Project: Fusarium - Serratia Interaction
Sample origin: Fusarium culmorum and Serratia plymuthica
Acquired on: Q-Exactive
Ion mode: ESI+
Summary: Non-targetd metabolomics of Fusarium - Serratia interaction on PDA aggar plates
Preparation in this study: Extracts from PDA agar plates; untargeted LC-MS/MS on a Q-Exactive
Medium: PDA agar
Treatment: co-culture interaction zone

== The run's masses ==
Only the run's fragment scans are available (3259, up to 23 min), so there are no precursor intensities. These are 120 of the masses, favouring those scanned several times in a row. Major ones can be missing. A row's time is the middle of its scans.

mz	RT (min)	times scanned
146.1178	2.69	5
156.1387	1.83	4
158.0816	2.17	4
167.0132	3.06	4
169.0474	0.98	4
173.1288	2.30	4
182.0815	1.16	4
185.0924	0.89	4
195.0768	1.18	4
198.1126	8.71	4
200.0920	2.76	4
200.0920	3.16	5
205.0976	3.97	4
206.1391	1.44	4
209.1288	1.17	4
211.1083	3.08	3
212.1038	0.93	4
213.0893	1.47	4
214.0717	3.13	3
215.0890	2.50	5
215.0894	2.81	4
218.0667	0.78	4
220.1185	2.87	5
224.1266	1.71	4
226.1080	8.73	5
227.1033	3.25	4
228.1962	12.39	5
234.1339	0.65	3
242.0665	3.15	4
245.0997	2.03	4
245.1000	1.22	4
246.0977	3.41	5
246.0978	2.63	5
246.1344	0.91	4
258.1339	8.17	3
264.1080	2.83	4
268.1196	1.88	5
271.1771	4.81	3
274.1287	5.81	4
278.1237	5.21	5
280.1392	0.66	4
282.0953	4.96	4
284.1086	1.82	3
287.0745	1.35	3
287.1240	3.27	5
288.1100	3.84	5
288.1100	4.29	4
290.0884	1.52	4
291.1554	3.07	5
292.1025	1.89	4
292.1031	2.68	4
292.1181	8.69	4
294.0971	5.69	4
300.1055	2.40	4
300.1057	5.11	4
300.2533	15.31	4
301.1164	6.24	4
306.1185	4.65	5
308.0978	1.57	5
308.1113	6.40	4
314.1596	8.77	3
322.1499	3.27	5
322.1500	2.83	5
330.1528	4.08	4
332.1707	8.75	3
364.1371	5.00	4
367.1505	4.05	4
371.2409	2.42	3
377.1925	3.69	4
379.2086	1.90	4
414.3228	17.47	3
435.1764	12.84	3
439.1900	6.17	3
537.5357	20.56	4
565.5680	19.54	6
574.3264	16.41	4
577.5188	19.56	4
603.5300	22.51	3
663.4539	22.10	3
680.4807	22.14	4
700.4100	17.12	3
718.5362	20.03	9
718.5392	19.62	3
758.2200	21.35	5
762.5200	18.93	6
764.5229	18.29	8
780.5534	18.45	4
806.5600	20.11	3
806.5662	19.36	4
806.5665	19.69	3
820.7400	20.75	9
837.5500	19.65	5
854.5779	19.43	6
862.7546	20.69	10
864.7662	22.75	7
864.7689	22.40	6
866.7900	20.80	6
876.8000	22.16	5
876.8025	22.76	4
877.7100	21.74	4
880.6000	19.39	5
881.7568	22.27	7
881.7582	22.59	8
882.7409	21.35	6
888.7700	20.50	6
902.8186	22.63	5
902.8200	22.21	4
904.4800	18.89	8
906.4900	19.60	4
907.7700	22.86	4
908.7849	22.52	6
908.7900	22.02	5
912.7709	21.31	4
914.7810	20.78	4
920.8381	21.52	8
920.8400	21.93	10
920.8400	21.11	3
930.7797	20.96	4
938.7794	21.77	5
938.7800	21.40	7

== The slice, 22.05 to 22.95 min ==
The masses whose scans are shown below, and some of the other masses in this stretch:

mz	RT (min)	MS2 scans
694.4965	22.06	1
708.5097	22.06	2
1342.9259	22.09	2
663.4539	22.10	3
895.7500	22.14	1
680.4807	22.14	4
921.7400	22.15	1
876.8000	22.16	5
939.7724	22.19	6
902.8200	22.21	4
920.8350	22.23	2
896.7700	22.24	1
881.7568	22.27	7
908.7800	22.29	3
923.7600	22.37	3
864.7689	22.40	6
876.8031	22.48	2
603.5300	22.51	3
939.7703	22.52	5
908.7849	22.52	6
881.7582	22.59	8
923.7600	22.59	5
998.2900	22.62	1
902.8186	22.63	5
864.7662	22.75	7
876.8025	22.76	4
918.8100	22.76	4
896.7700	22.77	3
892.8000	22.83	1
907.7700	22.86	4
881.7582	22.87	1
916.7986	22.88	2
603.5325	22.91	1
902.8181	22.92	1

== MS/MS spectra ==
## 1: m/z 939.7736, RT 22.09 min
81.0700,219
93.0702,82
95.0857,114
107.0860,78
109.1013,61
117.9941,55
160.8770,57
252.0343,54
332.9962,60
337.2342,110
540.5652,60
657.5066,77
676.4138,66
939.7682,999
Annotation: Low-mass fragments fit 109.1013 C8H13+, 107.0860 C8H11+, 95.0857 C7H11+, 93.0702 C7H9+, 81.0700 C6H9+. No formula scored well. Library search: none.

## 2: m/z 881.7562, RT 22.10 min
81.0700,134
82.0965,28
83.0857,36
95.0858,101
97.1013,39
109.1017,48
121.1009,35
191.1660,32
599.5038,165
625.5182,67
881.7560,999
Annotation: C55H102NaO6+; most likely C55H102O6 as [M+Na]+. No structure assigned. A better scan would help confirm this.
Peak formulas, by exact mass: 881.7560 C55H102NaO6+ precursor; 625.5182 C39H70NaO4+; 121.1009 C9H13+; 109.1017 C8H13+; 97.1013 C7H13+; 95.0858 C7H11+; 83.0857 C6H11+; 81.0700 C6H9+

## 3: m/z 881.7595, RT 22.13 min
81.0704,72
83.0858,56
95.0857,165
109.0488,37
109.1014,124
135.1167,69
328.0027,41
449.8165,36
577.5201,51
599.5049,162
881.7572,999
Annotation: C55H102NaO6+; most likely C55H102O6 as [M+Na]+. No structure assigned. A better scan would help confirm this.
Peak formulas, by exact mass: 881.7572 C55H102NaO6+ precursor; 135.1167 C10H15+; 109.1014 C8H13+; 109.0488 C3H9O4+; 95.0857 C7H11+; 83.0858 C6H11+; 81.0704 C6H9+

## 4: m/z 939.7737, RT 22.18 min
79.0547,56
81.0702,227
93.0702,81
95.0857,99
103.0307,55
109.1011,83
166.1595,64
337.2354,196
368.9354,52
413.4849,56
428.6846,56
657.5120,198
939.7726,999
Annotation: Low-mass fragments fit 166.1595 C11H20N+, 109.1011 C8H13+, 95.0857 C7H11+, 93.0702 C7H9+, 81.0702 C6H9+, 79.0547 C6H7+. No formula scored well. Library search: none.

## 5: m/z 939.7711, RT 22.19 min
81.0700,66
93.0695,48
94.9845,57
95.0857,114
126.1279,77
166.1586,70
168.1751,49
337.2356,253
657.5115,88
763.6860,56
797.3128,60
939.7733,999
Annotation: Low-mass fragments fit 168.1751 C11H22N+, 166.1586 C11H20N+, 126.1279 C8H16N+, 95.0857 C7H11+, 93.0695 C7H9+, 81.0700 C6H9+. No formula scored well. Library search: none.

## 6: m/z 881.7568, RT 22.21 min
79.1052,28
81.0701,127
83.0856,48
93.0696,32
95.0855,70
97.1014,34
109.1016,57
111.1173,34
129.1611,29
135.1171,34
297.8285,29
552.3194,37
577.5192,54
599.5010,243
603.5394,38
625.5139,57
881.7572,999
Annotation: C55H102NaO6+; most likely C55H102O6 as [M+Na]+. No structure assigned. Likely class: Glycerolipids. A better scan would help confirm this.
Peak formulas, by exact mass: 881.7572 C55H102NaO6+ precursor; 625.5139 C39H70NaO4+; 603.5394 C39H71O4+; 135.1171 C10H15+; 111.1173 C8H15+; 109.1016 C8H13+; 97.1014 C7H13+; 95.0855 C7H11+; 93.0696 C7H9+; 83.0856 C6H11+; 81.0701 C6H9+

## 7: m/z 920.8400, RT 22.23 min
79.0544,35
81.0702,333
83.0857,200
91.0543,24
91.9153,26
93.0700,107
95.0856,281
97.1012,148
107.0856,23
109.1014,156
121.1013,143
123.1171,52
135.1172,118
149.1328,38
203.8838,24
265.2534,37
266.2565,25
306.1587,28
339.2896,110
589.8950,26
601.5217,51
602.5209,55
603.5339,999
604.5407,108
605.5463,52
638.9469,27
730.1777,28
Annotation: Low-mass fragments fit 135.1172 C10H15+, 123.1171 C9H15+, 121.1013 C9H13+, 109.1014 C8H13+, 97.1012 C7H13+, 95.0856 C7H11+, 93.0700 C7H9+, 83.0857 C6H11+, 81.0702 C6H9+. No formula scored well. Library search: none.

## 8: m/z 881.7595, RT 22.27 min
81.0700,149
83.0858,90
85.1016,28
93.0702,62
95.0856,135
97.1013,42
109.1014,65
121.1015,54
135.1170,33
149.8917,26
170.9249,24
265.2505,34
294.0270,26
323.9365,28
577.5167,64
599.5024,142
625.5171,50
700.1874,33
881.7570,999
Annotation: C55H102NaO6+; most likely C55H102O6 as [M+Na]+. No structure assigned. A better scan would help confirm this.
Peak formulas, by exact mass: 881.7570 C55H102NaO6+ precursor; 625.5171 C39H70NaO4+; 265.2505 C16H34NaO+; 135.1170 C10H15+; 121.1015 C9H13+; 109.1014 C8H13+; 97.1013 C7H13+; 95.0856 C7H11+; 93.0702 C7H9+; 85.1016 C6H13+; 83.0858 C6H11+; 81.0700 C6H9+

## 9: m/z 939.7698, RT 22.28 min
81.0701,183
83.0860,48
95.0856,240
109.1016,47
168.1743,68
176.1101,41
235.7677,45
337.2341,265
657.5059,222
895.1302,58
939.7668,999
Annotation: Best ion formula, uncertain: C57H104NaO8+.
Peak formulas, by exact mass: 939.7668 C57H104NaO8+ precursor; 337.2341 C18H34NaO4+; 109.1016 C8H13+; 95.0856 C7H11+; 83.0860 C6H11+; 81.0701 C6H9+

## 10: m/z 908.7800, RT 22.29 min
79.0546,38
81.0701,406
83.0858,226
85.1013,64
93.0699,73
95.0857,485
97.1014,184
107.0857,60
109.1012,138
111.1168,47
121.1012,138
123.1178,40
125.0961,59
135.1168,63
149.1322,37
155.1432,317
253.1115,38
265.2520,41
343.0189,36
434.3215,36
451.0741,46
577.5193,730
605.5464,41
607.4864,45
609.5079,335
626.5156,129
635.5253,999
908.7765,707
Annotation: Best ion formula, uncertain: C57H104NaO6+.

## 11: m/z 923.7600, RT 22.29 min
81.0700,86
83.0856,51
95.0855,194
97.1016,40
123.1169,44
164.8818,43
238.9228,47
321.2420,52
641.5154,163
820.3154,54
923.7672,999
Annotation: Best ion formula, uncertain: C57H102NaO7+.

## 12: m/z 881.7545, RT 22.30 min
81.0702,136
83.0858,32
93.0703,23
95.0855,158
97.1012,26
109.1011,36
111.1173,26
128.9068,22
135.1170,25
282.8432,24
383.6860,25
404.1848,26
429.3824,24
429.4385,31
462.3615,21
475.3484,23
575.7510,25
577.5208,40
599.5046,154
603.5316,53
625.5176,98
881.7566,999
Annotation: C55H102NaO6+; most likely C55H102O6 as [M+Na]+. No structure assigned. A better scan would help confirm this.
Peak formulas, by exact mass: 881.7566 C55H102NaO6+ precursor; 625.5176 C39H70NaO4+; 135.1170 C10H15+; 111.1173 C8H15+; 109.1011 C8H13+; 97.1012 C7H13+; 95.0855 C7H11+; 93.0703 C7H9+; 83.0858 C6H11+; 81.0702 C6H9+

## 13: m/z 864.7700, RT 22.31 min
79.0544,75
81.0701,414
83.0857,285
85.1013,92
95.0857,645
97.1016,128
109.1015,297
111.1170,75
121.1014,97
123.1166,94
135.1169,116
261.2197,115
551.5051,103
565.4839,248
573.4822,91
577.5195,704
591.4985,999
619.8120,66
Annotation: Best ion formula, uncertain: C53H102NO7+.
Peak formulas, by exact mass: 591.4985 C37H67O5+; 577.5195 C37H69O4+; 565.4839 C35H65O5+; 551.5051 C35H67O4+; 135.1169 C10H15+; 123.1166 C9H15+; 121.1014 C9H13+; 111.1170 C8H15+; 109.1015 C8H13+; 97.1016 C7H13+; 95.0857 C7H11+; 85.1013 C6H13+; 83.0857 C6H11+; 81.0701 C6H9+; 79.0544 C6H7+

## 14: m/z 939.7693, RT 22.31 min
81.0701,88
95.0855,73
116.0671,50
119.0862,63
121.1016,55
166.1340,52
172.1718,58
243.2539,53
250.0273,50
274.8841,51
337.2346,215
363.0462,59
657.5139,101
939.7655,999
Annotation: Best ion formula, uncertain: C57H104NaO8+.
Peak formulas, by exact mass: 939.7655 C57H104NaO8+ precursor; 657.5139 C41H69O6+; 337.2346 C18H34NaO4+; 121.1016 C9H13+; 119.0862 C9H11+; 95.0855 C7H11+; 81.0701 C6H9+

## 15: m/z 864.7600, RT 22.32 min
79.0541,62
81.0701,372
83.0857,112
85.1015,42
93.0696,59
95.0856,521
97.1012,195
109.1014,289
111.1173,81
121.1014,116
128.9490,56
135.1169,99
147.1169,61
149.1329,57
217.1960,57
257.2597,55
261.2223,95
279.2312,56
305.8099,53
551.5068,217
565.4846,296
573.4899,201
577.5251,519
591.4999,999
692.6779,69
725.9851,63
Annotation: Best ion formula, uncertain: C53H102NO7+.
Peak formulas, by exact mass: 591.4999 C37H67O5+; 565.4846 C35H65O5+; 551.5068 C35H67O4+; 279.2312 C18H31O2+; 261.2223 C18H29O+; 217.1960 C16H25+; 149.1329 C11H17+; 147.1169 C11H15+; 135.1169 C10H15+; 121.1014 C9H13+; 111.1173 C8H15+; 109.1014 C8H13+; 97.1012 C7H13+; 95.0856 C7H11+; 93.0696 C7H9+; 85.1015 C6H13+; 83.0857 C6H11+; 81.0701 C6H9+; 79.0541 C6H7+

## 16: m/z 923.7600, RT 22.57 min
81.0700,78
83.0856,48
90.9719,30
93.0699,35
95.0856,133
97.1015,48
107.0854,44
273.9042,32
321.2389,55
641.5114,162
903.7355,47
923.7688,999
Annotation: Best ion formula, uncertain: C57H102NaO7+.

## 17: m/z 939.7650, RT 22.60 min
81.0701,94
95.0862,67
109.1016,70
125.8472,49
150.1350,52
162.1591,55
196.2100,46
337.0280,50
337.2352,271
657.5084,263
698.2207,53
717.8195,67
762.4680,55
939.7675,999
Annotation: Best ion formula, uncertain: C57H104NaO8+.
Peak formulas, by exact mass: 939.7675 C57H104NaO8+ precursor; 337.2352 C18H34NaO4+; 109.1016 C8H13+; 95.0862 C7H11+; 81.0701 C6H9+

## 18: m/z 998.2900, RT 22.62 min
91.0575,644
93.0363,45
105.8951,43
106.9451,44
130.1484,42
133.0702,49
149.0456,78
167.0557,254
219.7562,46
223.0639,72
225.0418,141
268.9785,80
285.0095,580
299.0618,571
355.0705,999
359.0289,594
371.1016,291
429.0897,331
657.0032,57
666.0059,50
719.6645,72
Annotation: Reads as siloxane background ion.

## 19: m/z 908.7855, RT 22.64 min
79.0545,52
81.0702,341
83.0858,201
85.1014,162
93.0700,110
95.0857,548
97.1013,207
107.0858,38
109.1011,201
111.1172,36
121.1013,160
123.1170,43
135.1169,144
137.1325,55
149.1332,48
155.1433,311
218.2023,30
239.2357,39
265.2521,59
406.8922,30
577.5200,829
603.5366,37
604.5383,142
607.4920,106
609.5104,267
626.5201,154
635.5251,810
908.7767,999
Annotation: Low-mass fragments fit 149.1332 C11H17+, 137.1325 C10H17+, 135.1169 C10H15+, 123.1170 C9H15+, 121.1013 C9H13+, 109.1011 C8H13+, 97.1013 C7H13+, 95.0857 C7H11+, 93.0700 C7H9+, 85.1014 C6H13+, 83.0858 C6H11+, 81.0702 C6H9+, 79.0545 C6H7+. No formula scored well. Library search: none.

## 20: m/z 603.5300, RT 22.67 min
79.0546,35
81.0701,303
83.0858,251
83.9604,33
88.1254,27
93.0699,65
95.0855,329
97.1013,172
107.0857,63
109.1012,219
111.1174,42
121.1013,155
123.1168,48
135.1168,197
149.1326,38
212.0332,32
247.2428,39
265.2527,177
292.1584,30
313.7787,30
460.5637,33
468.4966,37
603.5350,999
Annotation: C39H71O4+; most likely C39H72O5 as [M+H-H2O]+. No structure assigned. Likely class: Glycerolipids.
Peak formulas, by exact mass: 603.5350 C39H71O4+ precursor; 265.2527 C18H33O+; 247.2428 C18H31+; 149.1326 C11H17+; 135.1168 C10H15+; 123.1168 C9H15+; 121.1013 C9H13+; 111.1174 C8H15+; 109.1012 C8H13+; 107.0857 C8H11+; 97.1013 C7H13+; 95.0855 C7H11+; 93.0699 C7H9+; 83.0858 C6H11+; 81.0701 C6H9+; 79.0546 C6H7+

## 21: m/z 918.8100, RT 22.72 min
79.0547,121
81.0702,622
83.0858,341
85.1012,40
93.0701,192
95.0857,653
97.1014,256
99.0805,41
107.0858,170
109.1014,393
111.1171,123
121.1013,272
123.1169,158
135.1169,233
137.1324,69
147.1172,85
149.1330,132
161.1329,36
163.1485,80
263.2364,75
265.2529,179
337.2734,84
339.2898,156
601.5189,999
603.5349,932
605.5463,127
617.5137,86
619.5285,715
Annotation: Best ion formula, uncertain: C57H108NO7+.
Peak formulas, by exact mass: 619.5285 C39H71O5+; 617.5137 C39H69O5+; 603.5349 C39H71O4+; 601.5189 C39H69O4+; 339.2898 C21H39O3+; 337.2734 C21H37O3+; 265.2529 C18H33O+; 263.2364 C18H31O+; 163.1485 C12H19+; 149.1330 C11H17+; 147.1172 C11H15+; 137.1324 C10H17+; 135.1169 C10H15+; 123.1169 C9H15+; 121.1013 C9H13+; 111.1171 C8H15+; 109.1014 C8H13+; 107.0858 C8H11+; 99.0805 C6H11O+; 97.1014 C7H13+; 95.0857 C7H11+; 93.0701 C7H9+; 83.0858 C6H11+; 81.0702 C6H9+; 79.0547 C6H7+

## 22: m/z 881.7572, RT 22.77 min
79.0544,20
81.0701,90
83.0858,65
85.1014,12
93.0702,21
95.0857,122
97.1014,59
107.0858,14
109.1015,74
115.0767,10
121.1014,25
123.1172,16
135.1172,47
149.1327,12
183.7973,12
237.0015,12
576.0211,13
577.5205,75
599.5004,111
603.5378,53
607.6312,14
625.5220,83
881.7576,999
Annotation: C55H102NaO6+; most likely C55H102O6 as [M+Na]+. No structure assigned. A better scan would help confirm this.
Peak formulas, by exact mass: 881.7576 C55H102NaO6+ precursor; 603.5378 C39H71O4+; 149.1327 C11H17+; 135.1172 C10H15+; 123.1172 C9H15+; 121.1014 C9H13+; 109.1015 C8H13+; 107.0858 C8H11+; 97.1014 C7H13+; 95.0857 C7H11+; 93.0702 C7H9+; 85.1014 C6H13+; 83.0858 C6H11+; 81.0701 C6H9+; 79.0544 C6H7+

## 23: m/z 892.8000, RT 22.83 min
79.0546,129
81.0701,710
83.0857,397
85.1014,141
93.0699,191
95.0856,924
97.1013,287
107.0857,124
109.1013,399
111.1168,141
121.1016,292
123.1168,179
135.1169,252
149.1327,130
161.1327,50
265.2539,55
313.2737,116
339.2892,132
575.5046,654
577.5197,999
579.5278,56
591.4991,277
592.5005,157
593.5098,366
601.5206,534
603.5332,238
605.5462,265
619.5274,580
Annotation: Best ion formula, uncertain: C55H106NO7+.
Peak formulas, by exact mass: 619.5274 C39H71O5+; 603.5332 C39H71O4+; 591.4991 C37H67O5+; 577.5197 C37H69O4+; 575.5046 C37H67O4+; 339.2892 C21H39O3+; 313.2737 C19H37O3+; 265.2539 C18H33O+; 161.1327 C12H17+; 149.1327 C11H17+; 135.1169 C10H15+; 123.1168 C9H15+; 121.1016 C9H13+; 111.1168 C8H15+; 109.1013 C8H13+; 107.0857 C8H11+; 97.1013 C7H13+; 95.0856 C7H11+; 93.0699 C7H9+; 85.1014 C6H13+; 83.0857 C6H11+; 81.0701 C6H9+; 79.0546 C6H7+

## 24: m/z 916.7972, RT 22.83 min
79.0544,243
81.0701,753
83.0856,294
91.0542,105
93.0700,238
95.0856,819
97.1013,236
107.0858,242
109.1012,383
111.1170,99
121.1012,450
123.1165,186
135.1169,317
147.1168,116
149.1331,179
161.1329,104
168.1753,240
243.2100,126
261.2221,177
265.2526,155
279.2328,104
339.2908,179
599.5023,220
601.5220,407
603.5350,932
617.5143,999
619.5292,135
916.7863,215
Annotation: Best ion formula, uncertain: C57H106NO7+.
Peak formulas, by exact mass: 619.5292 C39H71O5+; 617.5143 C39H69O5+; 603.5350 C39H71O4+; 601.5220 C39H69O4+; 599.5023 C39H67O4+; 339.2908 C21H39O3+; 279.2328 C18H31O2+; 265.2526 C18H33O+; 261.2221 C18H29O+; 243.2100 C18H27+; 168.1753 C11H22N+; 161.1329 C12H17+; 149.1331 C11H17+; 147.1168 C11H15+; 135.1169 C10H15+; 123.1165 C9H15+; 121.1012 C9H13+; 111.1170 C8H15+; 109.1012 C8H13+; 107.0858 C8H11+; 97.1013 C7H13+; 95.0856 C7H11+; 93.0700 C7H9+; 91.0542 C7H7+; 83.0856 C6H11+; 81.0701 C6H9+; 79.0544 C6H7+

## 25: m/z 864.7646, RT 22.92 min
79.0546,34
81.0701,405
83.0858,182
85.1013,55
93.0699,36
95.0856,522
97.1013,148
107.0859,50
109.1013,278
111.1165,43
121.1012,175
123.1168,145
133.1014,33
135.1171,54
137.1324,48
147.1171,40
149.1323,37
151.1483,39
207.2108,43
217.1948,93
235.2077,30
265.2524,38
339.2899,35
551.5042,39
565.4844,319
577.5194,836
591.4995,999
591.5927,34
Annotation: Best ion formula, uncertain: C53H102NO7+.
Peak formulas, by exact mass: 591.4995 C37H67O5+; 577.5194 C37H69O4+; 565.4844 C35H65O5+; 217.1948 C16H25+; 207.2108 C15H27+; 137.1324 C10H17+; 135.1171 C10H15+; 123.1168 C9H15+; 121.1012 C9H13+; 111.1165 C8H15+; 109.1013 C8H13+; 107.0859 C8H11+; 97.1013 C7H13+; 95.0856 C7H11+; 85.1013 C6H13+; 83.0858 C6H11+; 81.0701 C6H9+

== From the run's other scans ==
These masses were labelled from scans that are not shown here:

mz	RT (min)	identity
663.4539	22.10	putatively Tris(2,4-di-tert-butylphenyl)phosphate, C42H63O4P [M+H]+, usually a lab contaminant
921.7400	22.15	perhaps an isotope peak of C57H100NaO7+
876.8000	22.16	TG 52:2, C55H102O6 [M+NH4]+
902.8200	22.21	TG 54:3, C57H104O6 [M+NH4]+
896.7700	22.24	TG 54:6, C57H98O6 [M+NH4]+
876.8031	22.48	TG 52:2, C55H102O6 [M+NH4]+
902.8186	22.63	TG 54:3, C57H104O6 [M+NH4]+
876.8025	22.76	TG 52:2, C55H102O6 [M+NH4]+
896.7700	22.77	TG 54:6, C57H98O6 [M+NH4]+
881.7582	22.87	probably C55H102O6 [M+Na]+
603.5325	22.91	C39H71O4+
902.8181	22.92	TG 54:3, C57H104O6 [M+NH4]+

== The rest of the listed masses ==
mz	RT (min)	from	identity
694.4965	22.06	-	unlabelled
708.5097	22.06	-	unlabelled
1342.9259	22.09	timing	probably [2M+NH4]+ of the molecule that gives 663.4539 (putatively Tris(2,4-di-tert-butylphenyl)phosphate), usually a lab contaminant
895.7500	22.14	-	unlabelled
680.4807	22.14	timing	probably [M+NH4]+ of the molecule that gives 663.4539 (putatively Tris(2,4-di-tert-butylphenyl)phosphate), usually a lab contaminant
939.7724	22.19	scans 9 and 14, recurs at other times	tentatively C57H104NaO8+ (perhaps background, or a peak's tail)
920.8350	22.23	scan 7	unlabelled
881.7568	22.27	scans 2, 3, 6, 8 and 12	probably C55H102O6 [M+Na]+
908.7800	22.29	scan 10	perhaps an isotope peak of C57H104NaO6+
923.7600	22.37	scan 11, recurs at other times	perhaps an isotope peak of C57H102NaO7+ (perhaps background, or a peak's tail)
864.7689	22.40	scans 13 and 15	tentatively C53H102NO7+
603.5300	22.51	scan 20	probably C39H72O5 [M+H-H2O]+
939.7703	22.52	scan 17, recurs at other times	tentatively C57H104NaO8+ (perhaps background, or a peak's tail)
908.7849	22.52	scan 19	unlabelled
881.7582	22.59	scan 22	probably C55H102O6 [M+Na]+
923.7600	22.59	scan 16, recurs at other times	perhaps an isotope peak of C57H102NaO7+ (perhaps background, or a peak's tail)
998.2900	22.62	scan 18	probably a siloxane background ion
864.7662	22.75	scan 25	tentatively C53H102NO7+
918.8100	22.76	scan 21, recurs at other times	tentatively C57H108NO7+ (perhaps background, or a peak's tail)
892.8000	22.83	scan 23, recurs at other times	tentatively C55H106NO7+ (perhaps background, or a peak's tail)
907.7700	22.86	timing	probably [M+Na]+ of the molecule that gives 902.8181 (TG 54:3)
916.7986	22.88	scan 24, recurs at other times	tentatively C57H106NO7+ (perhaps background, or a peak's tail)

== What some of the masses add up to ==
- At 22.10 min, 3 masses probably come from one molecule, putatively Tris(2,4-di-tert-butylphenyl)phosphate (C42H63O4P), usually a lab contaminant: 663.4539 [M+H]+, 680.4807 [M+NH4]+ and 1342.9259 [2M+NH4]+.
- At 22.92 min, 2 masses probably come from one molecule, TG 54:3 (C57H104O6): 902.8181 [M+NH4]+ and 907.7700 [M+Na]+.